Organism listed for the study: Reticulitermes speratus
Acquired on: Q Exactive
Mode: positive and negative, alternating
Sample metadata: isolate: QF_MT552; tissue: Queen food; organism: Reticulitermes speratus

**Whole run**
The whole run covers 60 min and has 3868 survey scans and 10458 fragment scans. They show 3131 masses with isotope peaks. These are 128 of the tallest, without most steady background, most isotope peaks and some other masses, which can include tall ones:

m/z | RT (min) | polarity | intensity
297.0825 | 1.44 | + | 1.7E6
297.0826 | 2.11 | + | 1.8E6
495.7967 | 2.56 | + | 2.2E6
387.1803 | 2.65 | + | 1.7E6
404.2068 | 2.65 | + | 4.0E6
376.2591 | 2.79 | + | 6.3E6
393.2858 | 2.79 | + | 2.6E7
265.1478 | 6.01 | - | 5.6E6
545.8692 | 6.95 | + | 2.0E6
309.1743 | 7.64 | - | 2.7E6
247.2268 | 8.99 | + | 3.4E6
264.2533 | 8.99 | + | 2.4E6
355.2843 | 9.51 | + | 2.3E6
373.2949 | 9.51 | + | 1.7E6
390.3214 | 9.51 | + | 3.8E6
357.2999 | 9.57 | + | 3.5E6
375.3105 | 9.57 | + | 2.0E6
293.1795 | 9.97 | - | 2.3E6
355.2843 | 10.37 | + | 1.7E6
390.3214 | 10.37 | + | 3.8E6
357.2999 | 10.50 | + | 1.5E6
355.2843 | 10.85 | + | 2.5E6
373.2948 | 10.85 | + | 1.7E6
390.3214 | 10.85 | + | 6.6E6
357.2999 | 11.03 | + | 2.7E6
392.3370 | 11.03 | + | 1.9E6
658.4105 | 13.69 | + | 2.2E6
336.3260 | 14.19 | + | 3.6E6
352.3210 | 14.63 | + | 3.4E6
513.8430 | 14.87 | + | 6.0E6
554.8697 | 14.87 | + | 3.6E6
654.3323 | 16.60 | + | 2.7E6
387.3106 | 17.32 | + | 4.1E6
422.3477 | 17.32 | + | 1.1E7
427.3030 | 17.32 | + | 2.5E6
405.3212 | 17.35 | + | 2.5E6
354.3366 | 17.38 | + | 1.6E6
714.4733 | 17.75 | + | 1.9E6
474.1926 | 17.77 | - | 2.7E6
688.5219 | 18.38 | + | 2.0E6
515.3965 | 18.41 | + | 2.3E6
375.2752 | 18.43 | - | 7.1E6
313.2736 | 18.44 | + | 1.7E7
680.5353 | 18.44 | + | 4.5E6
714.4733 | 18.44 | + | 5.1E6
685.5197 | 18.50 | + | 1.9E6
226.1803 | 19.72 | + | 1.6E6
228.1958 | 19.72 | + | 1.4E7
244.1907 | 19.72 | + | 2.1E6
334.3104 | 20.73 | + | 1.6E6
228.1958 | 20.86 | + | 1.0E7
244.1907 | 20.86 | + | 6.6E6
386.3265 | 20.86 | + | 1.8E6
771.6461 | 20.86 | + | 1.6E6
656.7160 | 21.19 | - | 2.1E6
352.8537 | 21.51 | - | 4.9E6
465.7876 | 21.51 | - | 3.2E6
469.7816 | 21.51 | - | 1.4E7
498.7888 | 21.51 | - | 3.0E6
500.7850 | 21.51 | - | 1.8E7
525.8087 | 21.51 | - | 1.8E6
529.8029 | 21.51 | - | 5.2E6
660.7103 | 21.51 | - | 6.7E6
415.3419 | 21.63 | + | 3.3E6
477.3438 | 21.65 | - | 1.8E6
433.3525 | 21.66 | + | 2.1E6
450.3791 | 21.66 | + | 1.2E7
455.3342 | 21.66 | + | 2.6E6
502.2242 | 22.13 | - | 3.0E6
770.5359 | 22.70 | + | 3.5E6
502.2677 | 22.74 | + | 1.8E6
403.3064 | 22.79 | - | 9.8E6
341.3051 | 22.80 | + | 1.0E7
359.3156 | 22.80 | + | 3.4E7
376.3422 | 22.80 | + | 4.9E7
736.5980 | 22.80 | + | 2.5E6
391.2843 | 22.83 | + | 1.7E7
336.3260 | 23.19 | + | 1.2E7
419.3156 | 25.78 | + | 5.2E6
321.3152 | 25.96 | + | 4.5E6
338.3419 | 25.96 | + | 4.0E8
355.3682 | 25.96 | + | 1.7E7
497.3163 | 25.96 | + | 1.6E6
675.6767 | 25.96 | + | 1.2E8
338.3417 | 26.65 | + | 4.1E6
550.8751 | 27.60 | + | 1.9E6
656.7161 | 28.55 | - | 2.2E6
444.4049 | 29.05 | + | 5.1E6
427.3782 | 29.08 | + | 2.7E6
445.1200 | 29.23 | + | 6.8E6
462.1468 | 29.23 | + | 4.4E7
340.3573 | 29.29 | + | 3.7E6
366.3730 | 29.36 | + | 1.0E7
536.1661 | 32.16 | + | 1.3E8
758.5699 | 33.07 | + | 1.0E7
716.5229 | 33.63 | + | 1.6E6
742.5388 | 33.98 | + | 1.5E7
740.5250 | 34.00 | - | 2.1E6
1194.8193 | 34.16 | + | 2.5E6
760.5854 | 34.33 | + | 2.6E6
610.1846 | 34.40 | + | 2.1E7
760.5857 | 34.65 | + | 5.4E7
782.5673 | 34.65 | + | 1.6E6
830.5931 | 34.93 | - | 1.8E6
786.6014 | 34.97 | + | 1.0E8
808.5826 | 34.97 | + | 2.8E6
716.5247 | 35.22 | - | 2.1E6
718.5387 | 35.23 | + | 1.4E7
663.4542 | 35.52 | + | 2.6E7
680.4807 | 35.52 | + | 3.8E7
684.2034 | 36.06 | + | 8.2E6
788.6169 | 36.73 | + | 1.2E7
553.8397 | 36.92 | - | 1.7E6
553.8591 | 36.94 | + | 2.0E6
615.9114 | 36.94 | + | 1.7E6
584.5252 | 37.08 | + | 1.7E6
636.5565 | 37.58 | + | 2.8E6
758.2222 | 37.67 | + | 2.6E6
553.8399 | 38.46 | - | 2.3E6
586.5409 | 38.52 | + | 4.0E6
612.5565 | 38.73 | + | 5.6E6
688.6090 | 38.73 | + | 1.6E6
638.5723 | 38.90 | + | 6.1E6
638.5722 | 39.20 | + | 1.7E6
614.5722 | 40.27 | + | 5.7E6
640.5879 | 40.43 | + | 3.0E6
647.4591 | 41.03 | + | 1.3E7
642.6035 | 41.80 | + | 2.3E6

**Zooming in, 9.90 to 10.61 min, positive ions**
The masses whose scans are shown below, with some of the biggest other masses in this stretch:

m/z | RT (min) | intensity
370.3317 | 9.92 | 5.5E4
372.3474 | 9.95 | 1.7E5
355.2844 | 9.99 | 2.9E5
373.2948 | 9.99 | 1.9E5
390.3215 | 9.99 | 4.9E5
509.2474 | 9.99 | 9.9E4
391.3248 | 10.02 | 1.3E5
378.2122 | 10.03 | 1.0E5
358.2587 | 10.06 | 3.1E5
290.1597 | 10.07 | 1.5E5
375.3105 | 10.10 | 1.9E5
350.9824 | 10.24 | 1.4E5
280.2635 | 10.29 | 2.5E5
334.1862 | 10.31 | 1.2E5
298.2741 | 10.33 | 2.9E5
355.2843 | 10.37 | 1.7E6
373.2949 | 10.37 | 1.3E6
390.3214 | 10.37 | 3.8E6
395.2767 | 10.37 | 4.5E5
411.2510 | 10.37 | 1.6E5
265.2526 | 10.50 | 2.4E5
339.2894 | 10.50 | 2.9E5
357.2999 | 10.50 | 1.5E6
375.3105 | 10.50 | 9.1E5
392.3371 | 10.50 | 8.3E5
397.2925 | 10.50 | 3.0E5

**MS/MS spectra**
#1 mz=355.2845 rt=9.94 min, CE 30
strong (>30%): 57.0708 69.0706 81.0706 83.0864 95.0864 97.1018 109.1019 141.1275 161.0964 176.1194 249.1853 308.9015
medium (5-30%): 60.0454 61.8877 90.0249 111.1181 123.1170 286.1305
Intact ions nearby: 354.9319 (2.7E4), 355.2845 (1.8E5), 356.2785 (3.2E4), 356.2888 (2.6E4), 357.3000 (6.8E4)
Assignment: Ion formula probably C21H39O4+. Confidence 0.55.
Annotated peaks: m/z 57.0708 C4H9+; m/z 69.0706 C5H9+; m/z 81.0706 C6H9+; m/z 83.0864 C6H11+; m/z 95.0864 C7H11+; m/z 97.1018 C7H13+; m/z 109.1019 C8H13+; m/z 111.1181 C8H15+; m/z 123.1170 C9H15+; m/z 141.1275 C9H17O+; m/z 161.0964 C11H13O+; m/z 176.1194 C12H16O+•

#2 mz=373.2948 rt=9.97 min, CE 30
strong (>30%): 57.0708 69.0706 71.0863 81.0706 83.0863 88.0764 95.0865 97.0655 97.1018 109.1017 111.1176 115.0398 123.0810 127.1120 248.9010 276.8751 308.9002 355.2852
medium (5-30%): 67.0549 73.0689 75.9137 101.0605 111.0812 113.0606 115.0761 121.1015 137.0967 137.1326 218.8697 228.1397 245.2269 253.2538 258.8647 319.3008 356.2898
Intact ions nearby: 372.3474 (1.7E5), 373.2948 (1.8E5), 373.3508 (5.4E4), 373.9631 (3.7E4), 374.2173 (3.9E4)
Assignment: Ion C21H41O5+, likely [M+H]+ of C21H40O5; structure open. Confidence 0.81.
Annotated peaks: m/z 57.0708 C4H9+; m/z 67.0549 C5H7+; m/z 69.0706 C5H9+; m/z 71.0863 C5H11+; m/z 81.0706 C6H9+; m/z 83.0863 C6H11+; m/z 95.0865 C7H11+; m/z 97.0655 C6H9O+; m/z 97.1018 C7H13+; m/z 101.0605 C5H9O2+; m/z 109.1017 C8H13+; m/z 111.0812 C7H11O+; m/z 111.1176 C8H15+; m/z 113.0606 C6H9O2+; m/z 115.0398 C5H7O3+; m/z 115.0761 C6H11O2+; m/z 121.1015 C9H13+; m/z 123.0810 C8H11O+; m/z 127.1120 C8H15O+; m/z 137.0967 C9H13O+; m/z 137.1326 C10H17+; m/z 245.2269 C18H29+; m/z 253.2538 C17H33O+; m/z 355.2852 C21H39O4+ (loss of H2O)

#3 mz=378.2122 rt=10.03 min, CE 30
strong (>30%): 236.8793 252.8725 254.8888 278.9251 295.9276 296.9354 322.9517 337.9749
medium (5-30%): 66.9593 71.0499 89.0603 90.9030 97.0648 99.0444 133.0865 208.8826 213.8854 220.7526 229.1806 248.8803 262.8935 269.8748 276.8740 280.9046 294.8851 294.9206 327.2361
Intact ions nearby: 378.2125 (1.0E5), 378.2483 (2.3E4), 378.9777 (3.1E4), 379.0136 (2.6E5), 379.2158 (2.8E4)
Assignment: Not annotated.

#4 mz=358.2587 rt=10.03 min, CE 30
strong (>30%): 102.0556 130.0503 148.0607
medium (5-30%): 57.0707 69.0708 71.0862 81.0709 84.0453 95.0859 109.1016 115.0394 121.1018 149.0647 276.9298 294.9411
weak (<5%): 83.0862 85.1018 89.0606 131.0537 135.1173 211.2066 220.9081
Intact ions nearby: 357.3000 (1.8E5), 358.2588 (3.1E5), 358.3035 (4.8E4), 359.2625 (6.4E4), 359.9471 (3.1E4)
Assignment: Likely 2-(tetradecanoylamino)pentanedioic acid, CCCCCCCCCCCCCC(=O)NC(CCC(=O)O)C(=O)O or a close isomer (C19H35NO5, [M+H]+). Confidence 0.82. Likely class: Carboxylic acids and derivatives.
Annotated peaks: m/z 57.0707 C4H9+; m/z 69.0708 C5H9+; m/z 71.0862 C5H11+; m/z 81.0709 C6H9+; m/z 83.0862 C6H11+; m/z 84.0453 C4H6NO+; m/z 85.1018 C6H13+; m/z 95.0859 C7H11+; m/z 102.0556 C4H8NO2+; m/z 109.1016 C8H13+; m/z 115.0394 C5H7O3+; m/z 121.1018 C9H13+; m/z 130.0503 C5H8NO3+; m/z 135.1173 C10H15+; m/z 148.0607 C5H10NO4+; m/z 211.2066 C14H27O+

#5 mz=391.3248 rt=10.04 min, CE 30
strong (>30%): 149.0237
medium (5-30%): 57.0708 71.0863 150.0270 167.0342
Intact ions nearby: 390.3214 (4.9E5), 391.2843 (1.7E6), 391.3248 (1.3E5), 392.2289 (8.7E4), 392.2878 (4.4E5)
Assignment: Ion formula C21H44NO5+; adduct and structure open. What was isolated is the M+1 isotope of that ion. The spectrum may be mixed.

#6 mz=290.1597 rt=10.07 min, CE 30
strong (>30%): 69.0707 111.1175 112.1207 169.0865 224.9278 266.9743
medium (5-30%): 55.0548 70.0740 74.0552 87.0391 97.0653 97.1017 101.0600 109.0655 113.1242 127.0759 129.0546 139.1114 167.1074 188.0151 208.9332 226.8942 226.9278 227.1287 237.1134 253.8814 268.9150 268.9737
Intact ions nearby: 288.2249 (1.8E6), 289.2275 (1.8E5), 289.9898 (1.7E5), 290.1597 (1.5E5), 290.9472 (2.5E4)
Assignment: Ion formula probably C13H24NO6+. Much of the strong signal is not assigned to this ion. The spectrum may be mixed.

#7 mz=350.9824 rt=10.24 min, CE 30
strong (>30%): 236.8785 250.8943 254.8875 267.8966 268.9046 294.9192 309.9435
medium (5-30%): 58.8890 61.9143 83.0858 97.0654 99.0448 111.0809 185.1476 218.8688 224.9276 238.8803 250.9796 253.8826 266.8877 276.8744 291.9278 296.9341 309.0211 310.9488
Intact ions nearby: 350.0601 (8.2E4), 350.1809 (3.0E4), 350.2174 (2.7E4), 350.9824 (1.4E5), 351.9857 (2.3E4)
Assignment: Likely inorganic or metal-containing ion. Confidence 0.80.

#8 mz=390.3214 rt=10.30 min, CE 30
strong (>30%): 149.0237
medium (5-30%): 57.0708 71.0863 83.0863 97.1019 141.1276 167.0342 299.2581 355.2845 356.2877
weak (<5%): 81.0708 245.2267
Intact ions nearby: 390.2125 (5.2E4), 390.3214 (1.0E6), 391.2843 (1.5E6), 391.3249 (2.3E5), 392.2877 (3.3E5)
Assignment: Ion C21H44NO5+, likely [M+NH4]+ of C21H40O5; structure open.

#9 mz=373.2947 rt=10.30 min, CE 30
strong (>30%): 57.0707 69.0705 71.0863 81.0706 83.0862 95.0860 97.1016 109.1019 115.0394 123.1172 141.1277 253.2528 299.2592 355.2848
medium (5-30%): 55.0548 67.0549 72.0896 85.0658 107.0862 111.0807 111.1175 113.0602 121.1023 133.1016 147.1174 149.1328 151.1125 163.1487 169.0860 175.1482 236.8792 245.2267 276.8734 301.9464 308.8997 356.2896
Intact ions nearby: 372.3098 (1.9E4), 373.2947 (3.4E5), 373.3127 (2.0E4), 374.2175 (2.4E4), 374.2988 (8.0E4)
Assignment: Appears at about the same time as scan 8, and the two masses fit one molecule, C21H40O5, as [M+NH4]+ there and [M+H]+ here. The ion is then C21H41O5+.
Annotated peaks: m/z 55.0548 C4H7+; m/z 57.0707 C4H9+; m/z 67.0549 C5H7+; m/z 69.0705 C5H9+; m/z 71.0863 C5H11+; m/z 81.0706 C6H9+; m/z 83.0862 C6H11+; m/z 85.0658 C5H9O+; m/z 95.0860 C7H11+; m/z 97.1016 C7H13+; m/z 107.0862 C8H11+; m/z 109.1019 C8H13+; m/z 111.0807 C7H11O+; m/z 111.1175 C8H15+; m/z 113.0602 C6H9O2+; m/z 115.0394 C5H7O3+; m/z 121.1023 C9H13+; m/z 123.1172 C9H15+; m/z 133.1016 C10H13+; m/z 141.1277 C9H17O+; m/z 147.1174 C11H15+; m/z 149.1328 C11H17+; m/z 151.1125 C10H15O+; m/z 163.1487 C12H19+; m/z 169.0860 C9H13O3+; m/z 175.1482 C13H19+; m/z 245.2267 C18H29+; m/z 253.2528 C17H33O+; m/z 299.2592 C18H35O3+ (loss of C3H6O2); m/z 355.2848 C21H39O4+ (loss of H2O)

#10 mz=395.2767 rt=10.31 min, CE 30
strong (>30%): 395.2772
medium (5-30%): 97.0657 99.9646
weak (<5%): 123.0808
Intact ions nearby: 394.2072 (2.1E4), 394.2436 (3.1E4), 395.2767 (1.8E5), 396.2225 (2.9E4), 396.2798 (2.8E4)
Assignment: Appears at about the same time as scan 8, and together they fit one molecule, C21H40O5, as [M+NH4]+ there and [M+Na]+ here. The ion is then C21H40NaO5+.
Annotated peaks: m/z 97.0657 C6H9O+; m/z 123.0808 C8H11O+; m/z 395.2772 precursor

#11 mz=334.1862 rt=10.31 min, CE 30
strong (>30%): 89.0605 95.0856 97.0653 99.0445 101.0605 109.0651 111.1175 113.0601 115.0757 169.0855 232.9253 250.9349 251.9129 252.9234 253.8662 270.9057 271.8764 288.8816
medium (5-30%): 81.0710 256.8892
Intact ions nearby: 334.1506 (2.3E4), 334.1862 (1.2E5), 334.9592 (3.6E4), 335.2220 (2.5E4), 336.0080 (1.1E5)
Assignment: No annotation.

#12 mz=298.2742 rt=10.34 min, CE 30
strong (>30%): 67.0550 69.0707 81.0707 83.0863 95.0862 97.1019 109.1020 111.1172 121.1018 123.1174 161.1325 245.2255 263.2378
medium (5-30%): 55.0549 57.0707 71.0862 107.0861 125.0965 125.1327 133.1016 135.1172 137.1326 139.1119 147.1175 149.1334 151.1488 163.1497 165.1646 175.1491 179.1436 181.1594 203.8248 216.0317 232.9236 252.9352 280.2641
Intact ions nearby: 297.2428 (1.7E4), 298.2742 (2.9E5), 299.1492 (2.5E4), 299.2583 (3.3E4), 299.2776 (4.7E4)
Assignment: Ion formula C18H36NO2+; adduct and structure open. Confidence 1.00.
Annotated peaks: m/z 55.0549 C4H7+; m/z 57.0707 C4H9+; m/z 67.0550 C5H7+; m/z 69.0707 C5H9+; m/z 71.0862 C5H11+; m/z 81.0707 C6H9+; m/z 83.0863 C6H11+; m/z 95.0862 C7H11+; m/z 97.1019 C7H13+; m/z 107.0861 C8H11+; m/z 109.1020 C8H13+; m/z 111.1172 C8H15+; m/z 121.1018 C9H13+; m/z 123.1174 C9H15+; m/z 125.0965 C8H13O+; m/z 125.1327 C9H17+; m/z 133.1016 C10H13+; m/z 135.1172 C10H15+; m/z 137.1326 C10H17+; m/z 139.1119 C9H15O+; m/z 147.1175 C11H15+; m/z 149.1334 C11H17+; m/z 151.1488 C11H19+; m/z 161.1325 C12H17+; m/z 165.1646 C12H21+; m/z 181.1594 C12H21O+; m/z 263.2378 C18H31O+ (loss of H2O + NH3); m/z 280.2641 C18H34NO+ (loss of H2O)

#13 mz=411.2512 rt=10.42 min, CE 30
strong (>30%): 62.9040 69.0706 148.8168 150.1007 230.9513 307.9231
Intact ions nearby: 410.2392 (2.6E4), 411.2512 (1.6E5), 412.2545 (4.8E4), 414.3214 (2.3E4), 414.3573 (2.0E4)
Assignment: Elutes with scan 8, and together they fit one molecule, C21H40O5, as [M+NH4]+ there and [M+K]+ here. The ion is then C21H40KO5+.

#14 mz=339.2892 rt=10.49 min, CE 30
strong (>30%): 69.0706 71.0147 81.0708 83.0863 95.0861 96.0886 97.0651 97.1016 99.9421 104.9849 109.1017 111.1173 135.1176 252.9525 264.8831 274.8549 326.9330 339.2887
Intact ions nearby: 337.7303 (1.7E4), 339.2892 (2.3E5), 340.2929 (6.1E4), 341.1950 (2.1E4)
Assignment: Ion formula C21H39O3+; adduct and structure open. May be an in-source fragment. Confidence 0.98.
Annotated peaks: m/z 69.0706 C5H9+; m/z 81.0708 C6H9+; m/z 83.0863 C6H11+; m/z 95.0861 C7H11+; m/z 97.0651 C6H9O+; m/z 97.1016 C7H13+; m/z 109.1017 C8H13+; m/z 111.1173 C8H15+; m/z 135.1176 C10H15+; m/z 339.2887 precursor

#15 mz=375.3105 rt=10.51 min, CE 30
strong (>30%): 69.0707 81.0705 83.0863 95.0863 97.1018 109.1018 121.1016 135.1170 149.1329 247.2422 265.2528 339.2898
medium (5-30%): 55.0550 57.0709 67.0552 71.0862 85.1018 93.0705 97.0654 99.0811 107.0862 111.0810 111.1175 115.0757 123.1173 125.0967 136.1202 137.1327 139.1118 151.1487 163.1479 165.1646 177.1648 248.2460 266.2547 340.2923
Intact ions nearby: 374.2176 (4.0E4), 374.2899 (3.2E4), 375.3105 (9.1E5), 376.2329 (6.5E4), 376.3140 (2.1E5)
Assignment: Likely the lipid MG 18:0;O (C21H42O5, [M+H]+). Confidence 0.87.
Annotated peaks: m/z 55.0550 C4H7+; m/z 57.0709 C4H9+; m/z 67.0552 C5H7+; m/z 69.0707 C5H9+; m/z 71.0862 C5H11+; m/z 81.0705 C6H9+; m/z 83.0863 C6H11+; m/z 85.1018 C6H13+; m/z 93.0705 C7H9+; m/z 95.0863 C7H11+; m/z 97.0654 C6H9O+; m/z 97.1018 C7H13+; m/z 99.0811 C6H11O+; m/z 107.0862 C8H11+; m/z 109.1018 C8H13+; m/z 111.0810 C7H11O+; m/z 111.1175 C8H15+; m/z 115.0757 C6H11O2+; m/z 121.1016 C9H13+; m/z 123.1173 C9H15+; m/z 125.0967 C8H13O+; m/z 135.1170 C10H15+; m/z 137.1327 C10H17+; m/z 139.1118 C9H15O+; m/z 149.1329 C11H17+; m/z 151.1487 C11H19+; m/z 163.1479 C12H19+; m/z 165.1646 C12H21+; m/z 177.1648 C13H21+; m/z 247.2422 C18H31+; m/z 265.2528 C18H33O+; m/z 339.2898 C21H39O3+ (loss of 2 H2O)

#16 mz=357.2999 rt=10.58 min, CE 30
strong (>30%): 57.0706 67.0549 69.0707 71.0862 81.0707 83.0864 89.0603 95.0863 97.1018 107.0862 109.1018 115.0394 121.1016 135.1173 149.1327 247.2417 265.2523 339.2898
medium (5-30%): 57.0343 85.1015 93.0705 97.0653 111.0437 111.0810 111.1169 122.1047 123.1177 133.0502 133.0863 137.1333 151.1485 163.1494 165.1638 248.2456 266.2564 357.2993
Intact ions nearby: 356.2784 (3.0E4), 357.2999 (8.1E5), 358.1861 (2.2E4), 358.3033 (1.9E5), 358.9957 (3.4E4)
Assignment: Appears at about the same time as scan 15, and the two masses fit one molecule, C21H42O5, as [M+H]+ there and [M+H-H2O]+ here. Without that clue: [M+H]+ of MG 18:1, C21H40O4; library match, given at the level the spectrum supports. Double-bond position and branching are not determined. Class: monoacylglycerol.
Annotated peaks: m/z 57.0343 C3H5O+; m/z 57.0706 C4H9+; m/z 67.0549 C5H7+; m/z 69.0707 C5H9+; m/z 71.0862 C5H11+; m/z 81.0707 C6H9+; m/z 83.0864 C6H11+; m/z 85.1015 C6H13+; m/z 93.0705 C7H9+; m/z 95.0863 C7H11+; m/z 97.0653 C6H9O+; m/z 97.1018 C7H13+; m/z 107.0862 C8H11+; m/z 109.1018 C8H13+; m/z 111.0810 C7H11O+; m/z 111.1169 C8H15+; m/z 121.1016 C9H13+; m/z 123.1177 C9H15+; m/z 135.1173 C10H15+; m/z 137.1333 C10H17+; m/z 149.1327 C11H17+; m/z 151.1485 C11H19+; m/z 163.1494 C12H19+; m/z 165.1638 C12H21+; m/z 247.2417 C18H31+; m/z 265.2523 C18H33O+ (loss of C3H8O3); m/z 339.2898 C21H39O3+ (loss of H2O); m/z 357.2993 precursor

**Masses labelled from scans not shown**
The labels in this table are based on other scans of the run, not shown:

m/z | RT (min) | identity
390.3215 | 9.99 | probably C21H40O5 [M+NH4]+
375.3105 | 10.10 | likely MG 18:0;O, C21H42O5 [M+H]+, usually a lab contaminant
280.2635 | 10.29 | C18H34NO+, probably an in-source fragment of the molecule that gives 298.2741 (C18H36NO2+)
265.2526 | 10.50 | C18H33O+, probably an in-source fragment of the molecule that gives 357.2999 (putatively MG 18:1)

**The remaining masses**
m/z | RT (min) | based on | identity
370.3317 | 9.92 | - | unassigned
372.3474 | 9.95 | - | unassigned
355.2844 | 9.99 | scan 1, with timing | probably [M+H-H2O]+ of the molecule that gives 373.2948 (C21H40O5)
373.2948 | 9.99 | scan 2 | probably C21H40O5 [M+H]+
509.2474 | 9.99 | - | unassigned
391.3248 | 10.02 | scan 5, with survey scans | probably an isotope peak of 390.3215
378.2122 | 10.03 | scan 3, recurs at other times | unassigned (perhaps background, or a peak's tail)
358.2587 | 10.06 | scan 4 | likely 2-(tetradecanoylamino)pentanedioic acid or an isomer, C19H35NO5 [M+H]+
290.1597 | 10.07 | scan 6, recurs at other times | tentatively C13H24NO6+ (the spectrum may be mixed) (perhaps background, or a peak's tail)
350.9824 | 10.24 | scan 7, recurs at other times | probably an inorganic or metal-containing ion (perhaps background, or a peak's tail)
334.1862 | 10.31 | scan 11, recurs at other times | unassigned (perhaps background, or a peak's tail)
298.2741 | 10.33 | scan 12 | C18H36NO2+
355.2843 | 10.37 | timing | probably [M+H-H2O]+ of the molecule that gives 390.3214 (C21H40O5)
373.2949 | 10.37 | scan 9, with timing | probably [M+H]+ of the molecule that gives 390.3214 (C21H40O5)
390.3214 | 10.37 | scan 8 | probably C21H40O5 [M+NH4]+
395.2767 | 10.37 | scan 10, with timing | probably [M+Na]+ of the molecule that gives 390.3214 (C21H40O5)
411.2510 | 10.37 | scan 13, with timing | probably [M+K]+ of the molecule that gives 390.3214 (C21H40O5)
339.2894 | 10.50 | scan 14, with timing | probably [M+H-H2O]+ of the molecule that gives 357.2999 (putatively MG 18:1)
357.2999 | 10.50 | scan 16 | putatively MG 18:1, C21H40O4 [M+H]+
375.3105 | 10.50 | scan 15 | likely MG 18:0;O, C21H42O5 [M+H]+
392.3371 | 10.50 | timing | probably [M+NH4]+ of the molecule that gives 375.3105 (likely MG 18:0;O)
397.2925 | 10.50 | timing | probably [M+Na]+ of the molecule that gives 375.3105 (likely MG 18:0;O)

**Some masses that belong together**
- At 9.99 min, 2 masses probably come from one molecule, C21H40O5: 373.2948 [M+H]+ and 355.2844 [M+H-H2O]+.
- At 10.37 min, 5 masses probably come from one molecule, C21H40O5: 390.3214 [M+NH4]+, 373.2949 [M+H]+, 395.2767 [M+Na]+, 411.2510 [M+K]+ and 355.2843 [M+H-H2O]+.
- At 10.50 min, 3 masses probably come from one molecule, putatively MG 18:1 (C21H40O4): 357.2999 [M+H]+, 339.2894 [M+H-H2O]+ and 265.2526 fragment.
- At 10.50 min, 3 masses probably come from one molecule, likely MG 18:0;O (C21H42O5): 375.3105 [M+H]+, 397.2925 [M+Na]+ and 392.3371 [M+NH4]+.